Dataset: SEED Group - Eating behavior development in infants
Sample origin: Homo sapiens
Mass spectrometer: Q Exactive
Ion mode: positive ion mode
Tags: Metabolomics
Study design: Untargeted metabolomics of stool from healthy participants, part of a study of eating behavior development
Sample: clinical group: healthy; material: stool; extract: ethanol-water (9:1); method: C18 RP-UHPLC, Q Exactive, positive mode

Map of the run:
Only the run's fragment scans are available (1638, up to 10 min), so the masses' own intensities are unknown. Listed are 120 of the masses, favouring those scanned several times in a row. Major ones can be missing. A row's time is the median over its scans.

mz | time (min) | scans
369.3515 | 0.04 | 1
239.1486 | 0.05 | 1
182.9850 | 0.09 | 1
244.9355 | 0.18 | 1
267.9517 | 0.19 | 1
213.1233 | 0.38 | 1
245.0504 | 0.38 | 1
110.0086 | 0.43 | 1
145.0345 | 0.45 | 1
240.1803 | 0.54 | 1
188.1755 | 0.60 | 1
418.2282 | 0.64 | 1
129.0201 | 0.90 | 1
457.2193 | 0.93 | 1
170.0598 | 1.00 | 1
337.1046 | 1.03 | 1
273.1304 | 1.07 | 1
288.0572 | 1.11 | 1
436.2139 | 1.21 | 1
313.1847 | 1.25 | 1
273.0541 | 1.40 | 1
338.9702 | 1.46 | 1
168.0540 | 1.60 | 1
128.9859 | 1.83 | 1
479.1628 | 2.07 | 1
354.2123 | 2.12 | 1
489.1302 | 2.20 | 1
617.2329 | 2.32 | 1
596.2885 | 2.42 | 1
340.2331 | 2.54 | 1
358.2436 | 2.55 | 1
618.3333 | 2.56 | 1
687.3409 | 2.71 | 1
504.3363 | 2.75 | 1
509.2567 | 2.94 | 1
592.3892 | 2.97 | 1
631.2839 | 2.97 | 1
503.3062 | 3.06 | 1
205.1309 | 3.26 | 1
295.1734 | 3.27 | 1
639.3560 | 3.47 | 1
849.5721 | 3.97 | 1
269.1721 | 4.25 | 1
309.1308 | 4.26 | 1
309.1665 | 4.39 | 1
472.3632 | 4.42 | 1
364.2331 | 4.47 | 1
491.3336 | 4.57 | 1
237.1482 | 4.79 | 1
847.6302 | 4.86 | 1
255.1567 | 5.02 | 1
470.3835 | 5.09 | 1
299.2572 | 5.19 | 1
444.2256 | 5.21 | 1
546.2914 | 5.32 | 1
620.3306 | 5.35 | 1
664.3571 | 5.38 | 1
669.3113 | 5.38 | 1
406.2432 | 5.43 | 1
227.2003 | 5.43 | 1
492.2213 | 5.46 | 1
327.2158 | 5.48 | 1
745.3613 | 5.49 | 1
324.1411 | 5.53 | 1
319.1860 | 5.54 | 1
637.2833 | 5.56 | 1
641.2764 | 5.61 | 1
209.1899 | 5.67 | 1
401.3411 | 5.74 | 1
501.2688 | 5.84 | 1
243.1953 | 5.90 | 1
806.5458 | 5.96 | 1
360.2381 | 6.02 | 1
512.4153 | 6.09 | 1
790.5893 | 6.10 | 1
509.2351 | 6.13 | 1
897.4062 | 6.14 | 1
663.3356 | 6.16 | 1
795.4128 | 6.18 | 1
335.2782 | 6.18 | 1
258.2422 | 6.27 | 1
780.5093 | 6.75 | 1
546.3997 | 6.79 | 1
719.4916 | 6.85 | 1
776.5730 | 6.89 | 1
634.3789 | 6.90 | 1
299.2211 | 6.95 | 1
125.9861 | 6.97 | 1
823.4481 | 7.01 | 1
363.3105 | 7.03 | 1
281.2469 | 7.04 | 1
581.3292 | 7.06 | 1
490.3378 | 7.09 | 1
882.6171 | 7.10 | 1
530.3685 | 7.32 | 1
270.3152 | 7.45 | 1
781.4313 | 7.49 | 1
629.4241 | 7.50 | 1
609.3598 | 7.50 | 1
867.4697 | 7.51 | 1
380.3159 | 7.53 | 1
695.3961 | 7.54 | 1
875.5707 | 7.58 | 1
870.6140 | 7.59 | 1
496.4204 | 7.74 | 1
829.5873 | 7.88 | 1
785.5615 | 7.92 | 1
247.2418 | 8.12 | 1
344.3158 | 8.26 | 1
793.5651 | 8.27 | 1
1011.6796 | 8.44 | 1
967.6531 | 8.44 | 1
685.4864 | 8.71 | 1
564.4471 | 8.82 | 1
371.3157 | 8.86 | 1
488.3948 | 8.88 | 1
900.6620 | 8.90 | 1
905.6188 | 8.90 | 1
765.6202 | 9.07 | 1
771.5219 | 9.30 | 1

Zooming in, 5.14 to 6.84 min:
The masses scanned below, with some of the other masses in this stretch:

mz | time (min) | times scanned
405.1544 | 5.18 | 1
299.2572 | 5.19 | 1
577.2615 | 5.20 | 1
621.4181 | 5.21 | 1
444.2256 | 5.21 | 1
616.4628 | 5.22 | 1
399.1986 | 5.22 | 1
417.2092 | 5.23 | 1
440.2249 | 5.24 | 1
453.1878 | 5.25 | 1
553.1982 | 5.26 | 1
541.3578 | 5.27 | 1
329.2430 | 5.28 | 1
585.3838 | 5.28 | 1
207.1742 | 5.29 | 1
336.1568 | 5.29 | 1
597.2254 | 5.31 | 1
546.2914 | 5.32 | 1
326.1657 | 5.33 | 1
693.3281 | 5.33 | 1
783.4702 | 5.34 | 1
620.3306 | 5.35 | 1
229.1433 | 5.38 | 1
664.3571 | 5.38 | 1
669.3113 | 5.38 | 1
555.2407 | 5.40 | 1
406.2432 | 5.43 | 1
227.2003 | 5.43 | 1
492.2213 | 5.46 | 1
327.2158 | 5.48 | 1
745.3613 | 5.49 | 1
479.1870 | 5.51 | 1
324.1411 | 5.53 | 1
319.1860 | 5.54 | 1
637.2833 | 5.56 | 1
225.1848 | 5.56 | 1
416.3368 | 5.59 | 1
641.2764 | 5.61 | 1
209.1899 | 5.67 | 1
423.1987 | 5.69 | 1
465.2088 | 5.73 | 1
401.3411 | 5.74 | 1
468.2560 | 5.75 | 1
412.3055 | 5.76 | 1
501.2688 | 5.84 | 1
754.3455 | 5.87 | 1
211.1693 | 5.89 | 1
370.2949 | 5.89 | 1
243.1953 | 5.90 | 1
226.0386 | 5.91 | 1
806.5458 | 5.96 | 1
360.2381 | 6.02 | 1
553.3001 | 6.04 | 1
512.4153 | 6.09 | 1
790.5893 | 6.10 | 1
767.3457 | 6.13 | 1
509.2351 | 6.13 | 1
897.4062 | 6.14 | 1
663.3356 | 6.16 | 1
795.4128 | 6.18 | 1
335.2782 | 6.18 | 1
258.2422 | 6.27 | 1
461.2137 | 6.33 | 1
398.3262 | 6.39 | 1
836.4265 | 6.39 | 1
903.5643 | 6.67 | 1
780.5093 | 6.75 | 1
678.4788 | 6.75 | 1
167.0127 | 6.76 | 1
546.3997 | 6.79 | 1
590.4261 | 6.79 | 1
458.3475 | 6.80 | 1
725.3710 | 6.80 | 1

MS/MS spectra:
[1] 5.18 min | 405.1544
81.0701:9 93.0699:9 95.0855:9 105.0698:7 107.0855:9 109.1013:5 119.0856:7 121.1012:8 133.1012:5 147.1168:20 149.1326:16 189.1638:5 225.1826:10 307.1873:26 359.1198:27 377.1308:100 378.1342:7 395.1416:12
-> Tentative composition C16H30NaO8S+. A better scan would help confirm this. Much of the strong signal is not assigned to this ion.

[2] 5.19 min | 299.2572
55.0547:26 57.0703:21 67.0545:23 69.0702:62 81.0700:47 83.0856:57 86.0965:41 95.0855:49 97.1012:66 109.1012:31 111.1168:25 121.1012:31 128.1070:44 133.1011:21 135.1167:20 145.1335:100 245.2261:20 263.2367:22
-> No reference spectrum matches. No formula scored well. Mass differences fit 2 H2O to 263.2367, 3 H2O to 245.2261. Small ions: 111.1168 C8H15+, 109.1012 C8H13+, 97.1012 C7H13+, 95.0855 C7H11+, 86.0965 C5H12N+, 83.0856 C6H11+, 81.0700 C6H9+, 69.0702 C5H9+, 67.0545 C5H7+, 57.0703 C4H9+, 55.0547 C4H7+.

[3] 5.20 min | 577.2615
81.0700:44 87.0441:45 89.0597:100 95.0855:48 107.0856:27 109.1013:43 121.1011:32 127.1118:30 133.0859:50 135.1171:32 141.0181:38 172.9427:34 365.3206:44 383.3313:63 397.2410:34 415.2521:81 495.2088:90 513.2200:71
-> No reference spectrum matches. No formula scored well. Small ions: 135.1171 C10H15+, 127.1118 C8H15O+, 121.1011 C9H13+, 109.1013 C8H13+, 107.0856 C8H11+, 95.0855 C7H11+, 89.0597 C4H9O2+, 87.0441 C4H7O2+, 81.0700 C6H9+.

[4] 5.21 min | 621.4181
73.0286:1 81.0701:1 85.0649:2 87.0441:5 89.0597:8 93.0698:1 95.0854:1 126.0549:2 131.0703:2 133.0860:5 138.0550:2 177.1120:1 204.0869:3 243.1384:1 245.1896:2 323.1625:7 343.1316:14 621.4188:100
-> Tentative composition C30H62NaO11+. A better scan would help confirm this.
Peak assignments: 621.4188 = C30H62NaO11+ (precursor) | 245.1896 = C17H25O+ | 243.1384 = C16H19O2+ | 177.1120 = C8H17O4+ | 131.0703 = C6H11O3+ | 95.0854 = C7H11+ | 93.0698 = C7H9+ | 89.0597 = C4H9O2+ | 87.0441 = C4H7O2+ | 85.0649 = C5H9O+ | 81.0701 = C6H9+ | 73.0286 = C3H5O2+

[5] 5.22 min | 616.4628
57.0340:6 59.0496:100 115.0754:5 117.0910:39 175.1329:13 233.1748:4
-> [M+NH4]+ of C30H62O11, probably PPG (10), CC(O)COC(C)COC(C)COC(C)COC(C)COC(C)COC(C)COC(C)COC(C)COC(C)CO. Class: Organooxygen compounds.
Structure candidates for C30H62O11 [M+NH4]+, most likely first: PPG (10), CC(O)COC(C)COC(C)COC(C)COC(C)COC(C)COC(C)COC(C)COC(C)COC(C)CO, p=0.81 | CC(O)COC(C)COC(C)COC(C)COC(C)COCC(C)OCC(C)OCC(C)OCC(C)OCC(C)O, p=0.06 | other, p=0.13
Peak assignments: 233.1748 = C12H25O4+ | 175.1329 = C9H19O3+ | 117.0910 = C6H13O2+ | 115.0754 = C6H11O2+ | 59.0496 = C3H7O+ | 57.0340 = C3H5O+

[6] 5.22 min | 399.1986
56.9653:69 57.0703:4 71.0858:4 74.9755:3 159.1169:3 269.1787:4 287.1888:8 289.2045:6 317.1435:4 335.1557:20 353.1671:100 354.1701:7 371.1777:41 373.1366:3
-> Ion formula C18H32NaO8+; adduct and structure open. This ion alone may not settle the call. Much of the strong signal is not assigned to this ion.

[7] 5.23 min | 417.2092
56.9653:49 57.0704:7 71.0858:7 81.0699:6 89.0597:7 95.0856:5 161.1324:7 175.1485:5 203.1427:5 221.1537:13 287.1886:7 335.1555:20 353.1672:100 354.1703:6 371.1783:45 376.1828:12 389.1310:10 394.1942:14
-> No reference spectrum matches. No formula scored well. Small ions: 161.1324 C12H17+, 89.0597 C4H9O2+, 81.0699 C6H9+, 71.0858 C5H11+, 57.0704 C4H9+.

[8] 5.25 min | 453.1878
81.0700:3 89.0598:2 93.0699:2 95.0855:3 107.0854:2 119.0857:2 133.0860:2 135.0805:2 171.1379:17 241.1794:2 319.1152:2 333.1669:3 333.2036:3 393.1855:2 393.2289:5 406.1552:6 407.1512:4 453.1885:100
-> Likely formula C24H30O7 ([M+Na]+, ion C24H30NaO7+). This ion alone may not settle the call.
Peak assignments: 453.1885 = C24H30NaO7+ (precursor) | 333.1669 = C17H26NaO5+ | 319.1152 = C15H20NaO6+ | 241.1794 = C14H25O3+ | 171.1379 = C10H19O2+ | 135.0805 = C9H11O+ | 119.0857 = C9H11+ | 107.0854 = C8H11+ | 95.0855 = C7H11+ | 93.0699 = C7H9+ | 81.0700 = C6H9+

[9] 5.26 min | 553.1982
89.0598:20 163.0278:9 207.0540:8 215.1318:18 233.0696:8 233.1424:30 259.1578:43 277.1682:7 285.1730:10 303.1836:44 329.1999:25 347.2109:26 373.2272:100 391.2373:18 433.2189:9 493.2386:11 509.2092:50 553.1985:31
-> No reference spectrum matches. No formula scored well. Mass differences fit CO2 to 509.2092. Small ions: 89.0598 C4H9O2+.

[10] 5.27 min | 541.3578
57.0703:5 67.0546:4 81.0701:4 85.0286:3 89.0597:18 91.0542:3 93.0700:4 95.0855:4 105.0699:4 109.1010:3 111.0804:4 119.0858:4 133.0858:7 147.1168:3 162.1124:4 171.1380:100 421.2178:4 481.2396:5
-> [M+H]+ of C26H52O11; best candidate, uncertain: CCCCCCCC(=O)OCCOCCOCCOCCOCCOCCOCCOCCOCCO.
Structure candidates for C26H52O11 [M+H]+, most likely first: CCCCCCCC(=O)OCCOCCOCCOCCOCCOCCOCCOCCOCCO, p=0.60 | CCCCC(CC)C(=O)OCCOCCOCCOCCOCCOCCOCCOCCOCCO, p=0.04 | other, p=0.36
Peak assignments: 171.1380 = C10H19O2+ | 95.0855 = C7H11+ | 93.0700 = C7H9+ | 89.0597 = C4H9O2+ | 57.0703 = C4H9+

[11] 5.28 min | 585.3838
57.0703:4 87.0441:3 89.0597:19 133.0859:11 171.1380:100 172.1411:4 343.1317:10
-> [M+H]+ of C28H56O12; best candidate, uncertain: CCCCCCCC(=O)OCCOCCOCCOCCOCCOCCOCCOCCOCCOCCO.
Structure candidates for C28H56O12 [M+H]+, most likely first: CCCCCCCC(=O)OCCOCCOCCOCCOCCOCCOCCOCCOCCOCCO, p=0.53 | CCCCC(CC)C(=O)OCCOCCOCCOCCOCCOCCOCCOCCOCCOCCO, p=0.11 | other, p=0.36
Peak assignments: 171.1380 = C10H19O2+ | 89.0597 = C4H9O2+

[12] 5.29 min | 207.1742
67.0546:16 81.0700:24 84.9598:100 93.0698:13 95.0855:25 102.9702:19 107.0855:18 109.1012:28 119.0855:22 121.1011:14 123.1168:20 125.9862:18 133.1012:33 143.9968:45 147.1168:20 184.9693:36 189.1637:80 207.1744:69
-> Likely formula C14H22O ([M+H]+, ion C14H23O+).
Peak assignments: 207.1744 = C14H23O+ (precursor) | 189.1637 = C14H21+ | 147.1168 = C11H15+ | 123.1168 = C9H15+ | 121.1011 = C9H13+ | 119.0855 = C9H11+ | 109.1012 = C8H13+ | 107.0855 = C8H11+ | 95.0855 = C7H11+ | 93.0698 = C7H9+ | 81.0700 = C6H9+ | 67.0546 = C5H7+

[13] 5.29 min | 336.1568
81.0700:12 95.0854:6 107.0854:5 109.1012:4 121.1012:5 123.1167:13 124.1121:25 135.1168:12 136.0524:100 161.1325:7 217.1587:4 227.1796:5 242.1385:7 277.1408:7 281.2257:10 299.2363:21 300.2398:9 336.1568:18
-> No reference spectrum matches. Candidate ion formulas, none certain: C14H27NO6P+ 0.26. Small ions: 161.1325 C12H17+, 135.1168 C10H15+, 124.1121 C8H14N+, 123.1167 C9H15+, 121.1012 C9H13+, 95.0854 C7H11+, 81.0700 C6H9+.

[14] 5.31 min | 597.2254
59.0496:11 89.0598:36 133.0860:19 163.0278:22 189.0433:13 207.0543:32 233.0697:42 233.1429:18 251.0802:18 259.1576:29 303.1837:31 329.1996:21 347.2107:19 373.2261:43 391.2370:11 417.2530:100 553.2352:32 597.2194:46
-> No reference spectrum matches. No formula scored well. Mass differences fit CO2 to 553.2352. Small ions: 89.0598 C4H9O2+, 59.0496 C3H7O+.

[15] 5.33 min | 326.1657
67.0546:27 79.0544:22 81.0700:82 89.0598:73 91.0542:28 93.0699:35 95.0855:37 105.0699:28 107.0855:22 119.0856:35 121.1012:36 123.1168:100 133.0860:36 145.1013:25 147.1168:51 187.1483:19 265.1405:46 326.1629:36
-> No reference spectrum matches. No formula scored well. Small ions: 147.1168 C11H15+, 145.1013 C11H13+, 123.1168 C9H15+, 121.1012 C9H13+, 119.0856 C9H11+, 107.0855 C8H11+, 105.0699 C8H9+, 95.0855 C7H11+, 93.0699 C7H9+, 91.0542 C7H7+, 89.0598 C4H9O2+, 81.0700 C6H9+, 79.0544 C6H7+, 67.0546 C5H7+.

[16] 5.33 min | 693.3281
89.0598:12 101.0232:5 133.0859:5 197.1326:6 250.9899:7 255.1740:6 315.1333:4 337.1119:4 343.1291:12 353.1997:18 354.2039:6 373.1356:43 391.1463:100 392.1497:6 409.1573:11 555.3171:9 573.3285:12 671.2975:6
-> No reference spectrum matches. No formula scored well. Small ions: 101.0232 C4H5O3+, 89.0598 C4H9O2+.

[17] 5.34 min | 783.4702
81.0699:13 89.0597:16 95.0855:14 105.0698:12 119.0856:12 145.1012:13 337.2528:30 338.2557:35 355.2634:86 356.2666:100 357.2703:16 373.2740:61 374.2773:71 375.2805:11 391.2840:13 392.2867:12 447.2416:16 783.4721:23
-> Ion formula C36H72NaO16+; adduct and structure open. Class: Fatty Acyls. This ion alone may not settle the call.
Peak assignments: 783.4721 = C36H72NaO16+ (precursor) | 447.2416 = C18H39O12+ | 391.2840 = C24H39O4+ | 373.2740 = C24H37O3+ | 355.2634 = C24H35O2+ | 337.2528 = C24H33O+ | 145.1012 = C11H13+ | 119.0856 = C9H11+ | 105.0698 = C8H9+ | 95.0855 = C7H11+ | 89.0597 = C4H9O2+ | 81.0699 = C6H9+

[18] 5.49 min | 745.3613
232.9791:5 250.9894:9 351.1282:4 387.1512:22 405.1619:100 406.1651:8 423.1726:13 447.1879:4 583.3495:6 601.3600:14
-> Tentative composition C36H57O16+. A better scan would help confirm this.
Peak assignments: 601.3600 = C31H53O11+ | 583.3495 = C31H51O10+ | 423.1726 = C14H31O14+ | 387.1512 = C14H27O12+

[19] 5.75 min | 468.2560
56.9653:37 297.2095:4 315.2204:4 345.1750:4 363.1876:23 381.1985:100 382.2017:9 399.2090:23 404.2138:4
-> Tentative composition C22H39NNaO8+. This ion alone may not settle the call. Much of the strong signal is not assigned to this ion.

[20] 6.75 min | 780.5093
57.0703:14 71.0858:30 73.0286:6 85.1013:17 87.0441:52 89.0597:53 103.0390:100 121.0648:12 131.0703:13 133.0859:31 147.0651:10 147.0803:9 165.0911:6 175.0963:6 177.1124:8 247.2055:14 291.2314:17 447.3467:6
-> [M+NH4]+ of C39H70O14; a weak lead is CCCCCCCCCc1ccc(OCCOCCOCCOCCOCCOCCOCCOCCOCCOCCOCCOCC(=O)O)cc1 or something close to it. Class: Phenol ethers.
Structure candidates for C39H70O14 [M+NH4]+, most likely first: CCCCCCCCCc1ccc(OCCOCCOCCOCCOCCOCCOCCOCCOCCOCCOCCOCC(=O)O)cc1, p=0.43 | CCC(C)CCC(CC)c1ccc(OCCOCCOCCOCCOCCOCCOCCOCCOCCOCCOCCOCC(=O)O)cc1, p=0.06 | other, p=0.51
Peak assignments: 291.2314 = C19H31O2+ | 247.2055 = C17H27O+ | 177.1124 = C8H17O4+ | 175.0963 = C8H15O4+ | 165.0911 = C10H13O2+ | 147.0803 = C10H11O+ | 147.0651 = C6H11O4+ | 131.0703 = C6H11O3+ | 121.0648 = C8H9O+ | 103.0390 = C4H7O3+ | 89.0597 = C4H9O2+ | 87.0441 = C4H7O2+ | 85.1013 = C6H13+ | 73.0286 = C3H5O2+ | 71.0858 = C5H11+ | 57.0703 = C4H9+

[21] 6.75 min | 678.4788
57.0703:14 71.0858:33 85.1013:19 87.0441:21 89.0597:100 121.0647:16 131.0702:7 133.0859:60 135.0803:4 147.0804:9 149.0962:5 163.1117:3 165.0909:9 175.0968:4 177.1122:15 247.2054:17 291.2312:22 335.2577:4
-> [M+NH4]+ of C35H64O11; a weak lead is CCCCCCCCCc1ccc(OCCOCCOCCOCCOCCOCCOCCOCCOCCOCCO)cc1 or something close to it. Class: Phenol ethers.
Structure candidates for C35H64O11 [M+NH4]+, most likely first: CCCCCCCCCc1ccc(OCCOCCOCCOCCOCCOCCOCCOCCOCCOCCO)cc1, p=0.18 | CCCCCCC(C)(C)c1ccc(OCCOCCOCCOCCOCCOCCOCCOCCOCCOCCO)cc1, p=0.14 | CC(C)CC(C)CC(C)c1ccc(OCCOCCOCCOCCOCCOCCOCCOCCOCCOCCO)cc1, p=0.06 | other, p=0.62
Peak assignments: 291.2312 = C19H31O2+ | 247.2054 = C17H27O+ | 177.1122 = C8H17O4+ | 165.0909 = C10H13O2+ | 149.0962 = C10H13O+ | 147.0804 = C10H11O+ | 131.0702 = C6H11O3+ | 121.0647 = C8H9O+ | 89.0597 = C4H9O2+ | 87.0441 = C4H7O2+ | 85.1013 = C6H13+ | 71.0858 = C5H11+ | 57.0703 = C4H9+

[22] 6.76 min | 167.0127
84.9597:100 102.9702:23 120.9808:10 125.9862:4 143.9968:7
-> Reads as inorganic or metal-containing ion.

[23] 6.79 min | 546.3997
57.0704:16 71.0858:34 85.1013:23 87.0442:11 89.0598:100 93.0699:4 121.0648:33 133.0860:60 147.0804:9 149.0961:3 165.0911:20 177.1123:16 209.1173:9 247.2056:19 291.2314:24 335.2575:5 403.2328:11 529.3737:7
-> [M+NH4]+ of C29H52O8; a weak lead is CCCCCCCCCc1ccc(OCCOCCOCCOCCOCCOCCOCCO)cc1 or something close to it. Class: Benzene and substituted derivatives.
Structure candidates for C29H52O8 [M+NH4]+, most likely first: CCCCCCCCCc1ccc(OCCOCCOCCOCCOCCOCCOCCO)cc1, p=0.22 | CCCCCCC(C)(C)c1ccc(OCCOCCOCCOCCOCCOCCOCCO)cc1, p=0.18 | other, p=0.60
Peak assignments: 529.3737 = C29H53O8+ | 403.2328 = C20H35O8+ | 291.2314 = C19H31O2+ | 247.2056 = C17H27O+ | 209.1173 = C12H17O3+ | 165.0911 = C10H13O2+ | 147.0804 = C10H11O+ | 121.0648 = C8H9O+ | 87.0442 = C4H7O2+ | 85.1013 = C6H13+ | 71.0858 = C5H11+ | 57.0704 = C4H9+

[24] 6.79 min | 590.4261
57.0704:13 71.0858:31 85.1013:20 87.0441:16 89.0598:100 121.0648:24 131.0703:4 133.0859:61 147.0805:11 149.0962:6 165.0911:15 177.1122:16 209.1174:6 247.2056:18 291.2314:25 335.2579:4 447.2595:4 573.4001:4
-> [M+NH4]+ of C31H56O9; a weak lead is CCCCCCCCCc1ccc(OCCOCCOCCOCCOCCOCCOCCOCCO)cc1 or something close to it. Class: Phenol ethers.
Structure candidates for C31H56O9 [M+NH4]+, most likely first: CCCCCCCCCc1ccc(OCCOCCOCCOCCOCCOCCOCCOCCO)cc1, p=0.30 | CCCCCCC(C)(C)c1ccc(OCCOCCOCCOCCOCCOCCOCCOCCO)cc1, p=0.20 | other, p=0.50
Peak assignments: 447.2595 = C22H39O9+ | 291.2314 = C19H31O2+ | 247.2056 = C17H27O+ | 209.1174 = C12H17O3+ | 165.0911 = C10H13O2+ | 149.0962 = C10H13O+ | 147.0805 = C10H11O+ | 131.0703 = C6H11O3+ | 121.0648 = C8H9O+ | 87.0441 = C4H7O2+ | 85.1013 = C6H13+ | 71.0858 = C5H11+ | 57.0704 = C4H9+

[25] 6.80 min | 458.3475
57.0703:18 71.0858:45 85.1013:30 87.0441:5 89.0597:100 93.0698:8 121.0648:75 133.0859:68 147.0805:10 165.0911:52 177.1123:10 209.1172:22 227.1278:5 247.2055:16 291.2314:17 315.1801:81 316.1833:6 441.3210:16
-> Likely formula C25H44O6 ([M+NH4]+, ion C25H48NO6+). Class: Benzene and substituted derivatives.
Structure candidates for C25H44O6 [M+NH4]+, most likely first: CCCCCCC(C)(C)c1ccc(OCCOCCOCCOCCOCCO)cc1, p=0.28 | CCCCCCCCCc1ccc(OCCOCCOCCOCCOCCO)cc1, p=0.14 | other, p=0.58
Peak assignments: 441.3210 = C25H45O6+ | 315.1801 = C16H27O6+ | 247.2055 = C17H27O+ | 227.1278 = C12H19O4+ | 209.1172 = C12H17O3+ | 165.0911 = C10H13O2+ | 147.0805 = C10H11O+ | 121.0648 = C8H9O+ | 93.0698 = C7H9+ | 87.0441 = C4H7O2+ | 85.1013 = C6H13+ | 71.0858 = C5H11+ | 57.0703 = C4H9+

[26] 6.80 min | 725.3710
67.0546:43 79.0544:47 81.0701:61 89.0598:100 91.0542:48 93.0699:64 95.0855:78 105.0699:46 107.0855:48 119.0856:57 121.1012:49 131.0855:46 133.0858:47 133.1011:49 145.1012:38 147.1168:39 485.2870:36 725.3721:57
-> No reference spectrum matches. Candidate ion formulas, none certain: C35H58NaO14+ 0.21. Small ions: 147.1168 C11H15+, 145.1012 C11H13+, 131.0855 C10H11+, 121.1012 C9H13+, 119.0856 C9H11+, 107.0855 C8H11+, 105.0699 C8H9+, 95.0855 C7H11+, 93.0699 C7H9+, 91.0542 C7H7+, 89.0598 C4H9O2+, 81.0701 C6H9+, 79.0544 C6H7+, 67.0546 C5H7+.

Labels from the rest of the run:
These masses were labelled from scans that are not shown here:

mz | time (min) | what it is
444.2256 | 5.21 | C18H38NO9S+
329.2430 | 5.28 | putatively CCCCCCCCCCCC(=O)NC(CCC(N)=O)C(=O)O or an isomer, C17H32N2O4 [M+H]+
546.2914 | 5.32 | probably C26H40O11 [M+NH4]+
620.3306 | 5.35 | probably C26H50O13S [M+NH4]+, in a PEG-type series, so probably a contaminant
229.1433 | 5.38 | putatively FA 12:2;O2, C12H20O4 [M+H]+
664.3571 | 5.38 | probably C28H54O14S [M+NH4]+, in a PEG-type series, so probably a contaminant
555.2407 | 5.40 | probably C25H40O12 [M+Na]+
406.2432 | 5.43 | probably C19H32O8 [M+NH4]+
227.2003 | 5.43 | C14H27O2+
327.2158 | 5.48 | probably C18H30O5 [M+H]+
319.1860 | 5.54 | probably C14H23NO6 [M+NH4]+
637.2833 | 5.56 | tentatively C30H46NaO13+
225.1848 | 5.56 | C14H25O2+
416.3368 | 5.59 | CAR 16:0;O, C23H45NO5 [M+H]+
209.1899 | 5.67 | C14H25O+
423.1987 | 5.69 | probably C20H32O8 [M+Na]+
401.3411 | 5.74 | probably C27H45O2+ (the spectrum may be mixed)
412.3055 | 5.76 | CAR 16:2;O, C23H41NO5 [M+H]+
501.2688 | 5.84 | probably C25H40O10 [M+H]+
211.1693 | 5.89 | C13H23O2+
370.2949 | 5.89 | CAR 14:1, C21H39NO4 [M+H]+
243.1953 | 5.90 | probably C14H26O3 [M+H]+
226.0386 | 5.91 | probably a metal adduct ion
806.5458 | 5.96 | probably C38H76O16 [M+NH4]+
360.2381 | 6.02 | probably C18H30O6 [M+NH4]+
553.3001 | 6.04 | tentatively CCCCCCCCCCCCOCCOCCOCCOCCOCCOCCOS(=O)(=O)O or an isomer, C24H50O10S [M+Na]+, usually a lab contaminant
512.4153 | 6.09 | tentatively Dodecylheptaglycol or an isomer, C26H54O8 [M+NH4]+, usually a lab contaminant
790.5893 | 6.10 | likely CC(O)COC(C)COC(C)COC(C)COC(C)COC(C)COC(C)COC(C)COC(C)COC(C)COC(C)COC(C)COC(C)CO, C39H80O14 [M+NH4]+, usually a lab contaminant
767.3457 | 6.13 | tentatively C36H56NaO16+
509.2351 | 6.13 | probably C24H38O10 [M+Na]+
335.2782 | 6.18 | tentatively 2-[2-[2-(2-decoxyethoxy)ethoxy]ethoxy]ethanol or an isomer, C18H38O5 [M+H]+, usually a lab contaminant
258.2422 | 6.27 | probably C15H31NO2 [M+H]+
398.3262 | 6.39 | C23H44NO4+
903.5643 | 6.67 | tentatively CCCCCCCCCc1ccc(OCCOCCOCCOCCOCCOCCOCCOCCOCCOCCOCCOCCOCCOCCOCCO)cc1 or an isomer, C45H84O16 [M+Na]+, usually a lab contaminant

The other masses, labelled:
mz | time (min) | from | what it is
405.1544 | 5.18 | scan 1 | tentatively C16H30NaO8S+ (the spectrum may be mixed)
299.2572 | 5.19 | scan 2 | unknown
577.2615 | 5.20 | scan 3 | unknown
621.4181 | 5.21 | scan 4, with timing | probably [M+Na]+ of the molecule that gives 616.4628 (likely PPG (10)), usually a lab contaminant
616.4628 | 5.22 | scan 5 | likely PPG (10), C30H62O11 [M+NH4]+, usually a lab contaminant
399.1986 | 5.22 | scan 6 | probably C18H32NaO8+ (the spectrum may be mixed)
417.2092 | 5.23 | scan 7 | unknown
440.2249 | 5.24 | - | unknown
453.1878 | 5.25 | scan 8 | probably C24H30O7 [M+Na]+
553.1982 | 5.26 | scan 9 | unknown
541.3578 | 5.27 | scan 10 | tentatively CCCCCCCC(=O)OCCOCCOCCOCCOCCOCCOCCOCCOCCO, C26H52O11 [M+H]+, usually a lab contaminant
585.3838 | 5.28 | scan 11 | tentatively CCCCCCCC(=O)OCCOCCOCCOCCOCCOCCOCCOCCOCCOCCO, C28H56O12 [M+H]+, usually a lab contaminant
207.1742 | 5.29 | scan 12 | probably C14H22O [M+H]+
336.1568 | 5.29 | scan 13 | unknown
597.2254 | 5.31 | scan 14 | unknown
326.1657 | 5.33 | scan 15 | unknown
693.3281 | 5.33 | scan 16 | unknown
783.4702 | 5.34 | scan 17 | probably C36H72NaO16+
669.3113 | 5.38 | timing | probably [M+Na]+ of the molecule that gives 664.3571 (C28H54O14S), in a PEG-type series, so probably a contaminant
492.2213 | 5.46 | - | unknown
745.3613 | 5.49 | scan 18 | tentatively C36H57O16+
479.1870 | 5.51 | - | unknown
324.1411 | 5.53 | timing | probably [M+Na]+ of the molecule that gives 319.1860 (C14H23NO6)
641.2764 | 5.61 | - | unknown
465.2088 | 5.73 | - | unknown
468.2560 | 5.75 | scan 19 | tentatively C22H39NNaO8+ (the spectrum may be mixed)
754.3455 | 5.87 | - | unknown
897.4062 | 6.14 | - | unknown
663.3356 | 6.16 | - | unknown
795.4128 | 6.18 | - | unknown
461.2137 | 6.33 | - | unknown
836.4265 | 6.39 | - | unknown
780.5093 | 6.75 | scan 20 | tentatively CCCCCCCCCc1ccc(OCCOCCOCCOCCOCCOCCOCCOCCOCCOCCOCCOCC(=O)O)cc1 or an isomer, C39H70O14 [M+NH4]+, usually a lab contaminant
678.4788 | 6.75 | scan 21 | tentatively CCCCCCCCCc1ccc(OCCOCCOCCOCCOCCOCCOCCOCCOCCOCCO)cc1 or an isomer, C35H64O11 [M+NH4]+, usually a lab contaminant
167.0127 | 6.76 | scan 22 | probably an inorganic or metal-containing ion
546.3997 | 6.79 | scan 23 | tentatively CCCCCCCCCc1ccc(OCCOCCOCCOCCOCCOCCOCCO)cc1 or an isomer, C29H52O8 [M+NH4]+, usually a lab contaminant
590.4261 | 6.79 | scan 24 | tentatively CCCCCCCCCc1ccc(OCCOCCOCCOCCOCCOCCOCCOCCO)cc1 or an isomer, C31H56O9 [M+NH4]+, usually a lab contaminant
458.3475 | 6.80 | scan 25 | probably C25H44O6 [M+NH4]+, in a PEG-type series, so probably a contaminant
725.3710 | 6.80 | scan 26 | unknown

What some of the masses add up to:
- At 5.22 min, 2 masses probably come from one molecule, likely PPG (10) (C30H62O11), usually a lab contaminant: 616.4628 [M+NH4]+ and 621.4181 [M+Na]+.
- At 5.38 min, 2 masses probably come from one molecule, C28H54O14S, in a PEG-type series, so probably a contaminant: 664.3571 [M+NH4]+ and 669.3113 [M+Na]+.
- At 5.54 min, 2 masses probably come from one molecule, C14H23NO6: 319.1860 [M+NH4]+ and 324.1411 [M+Na]+.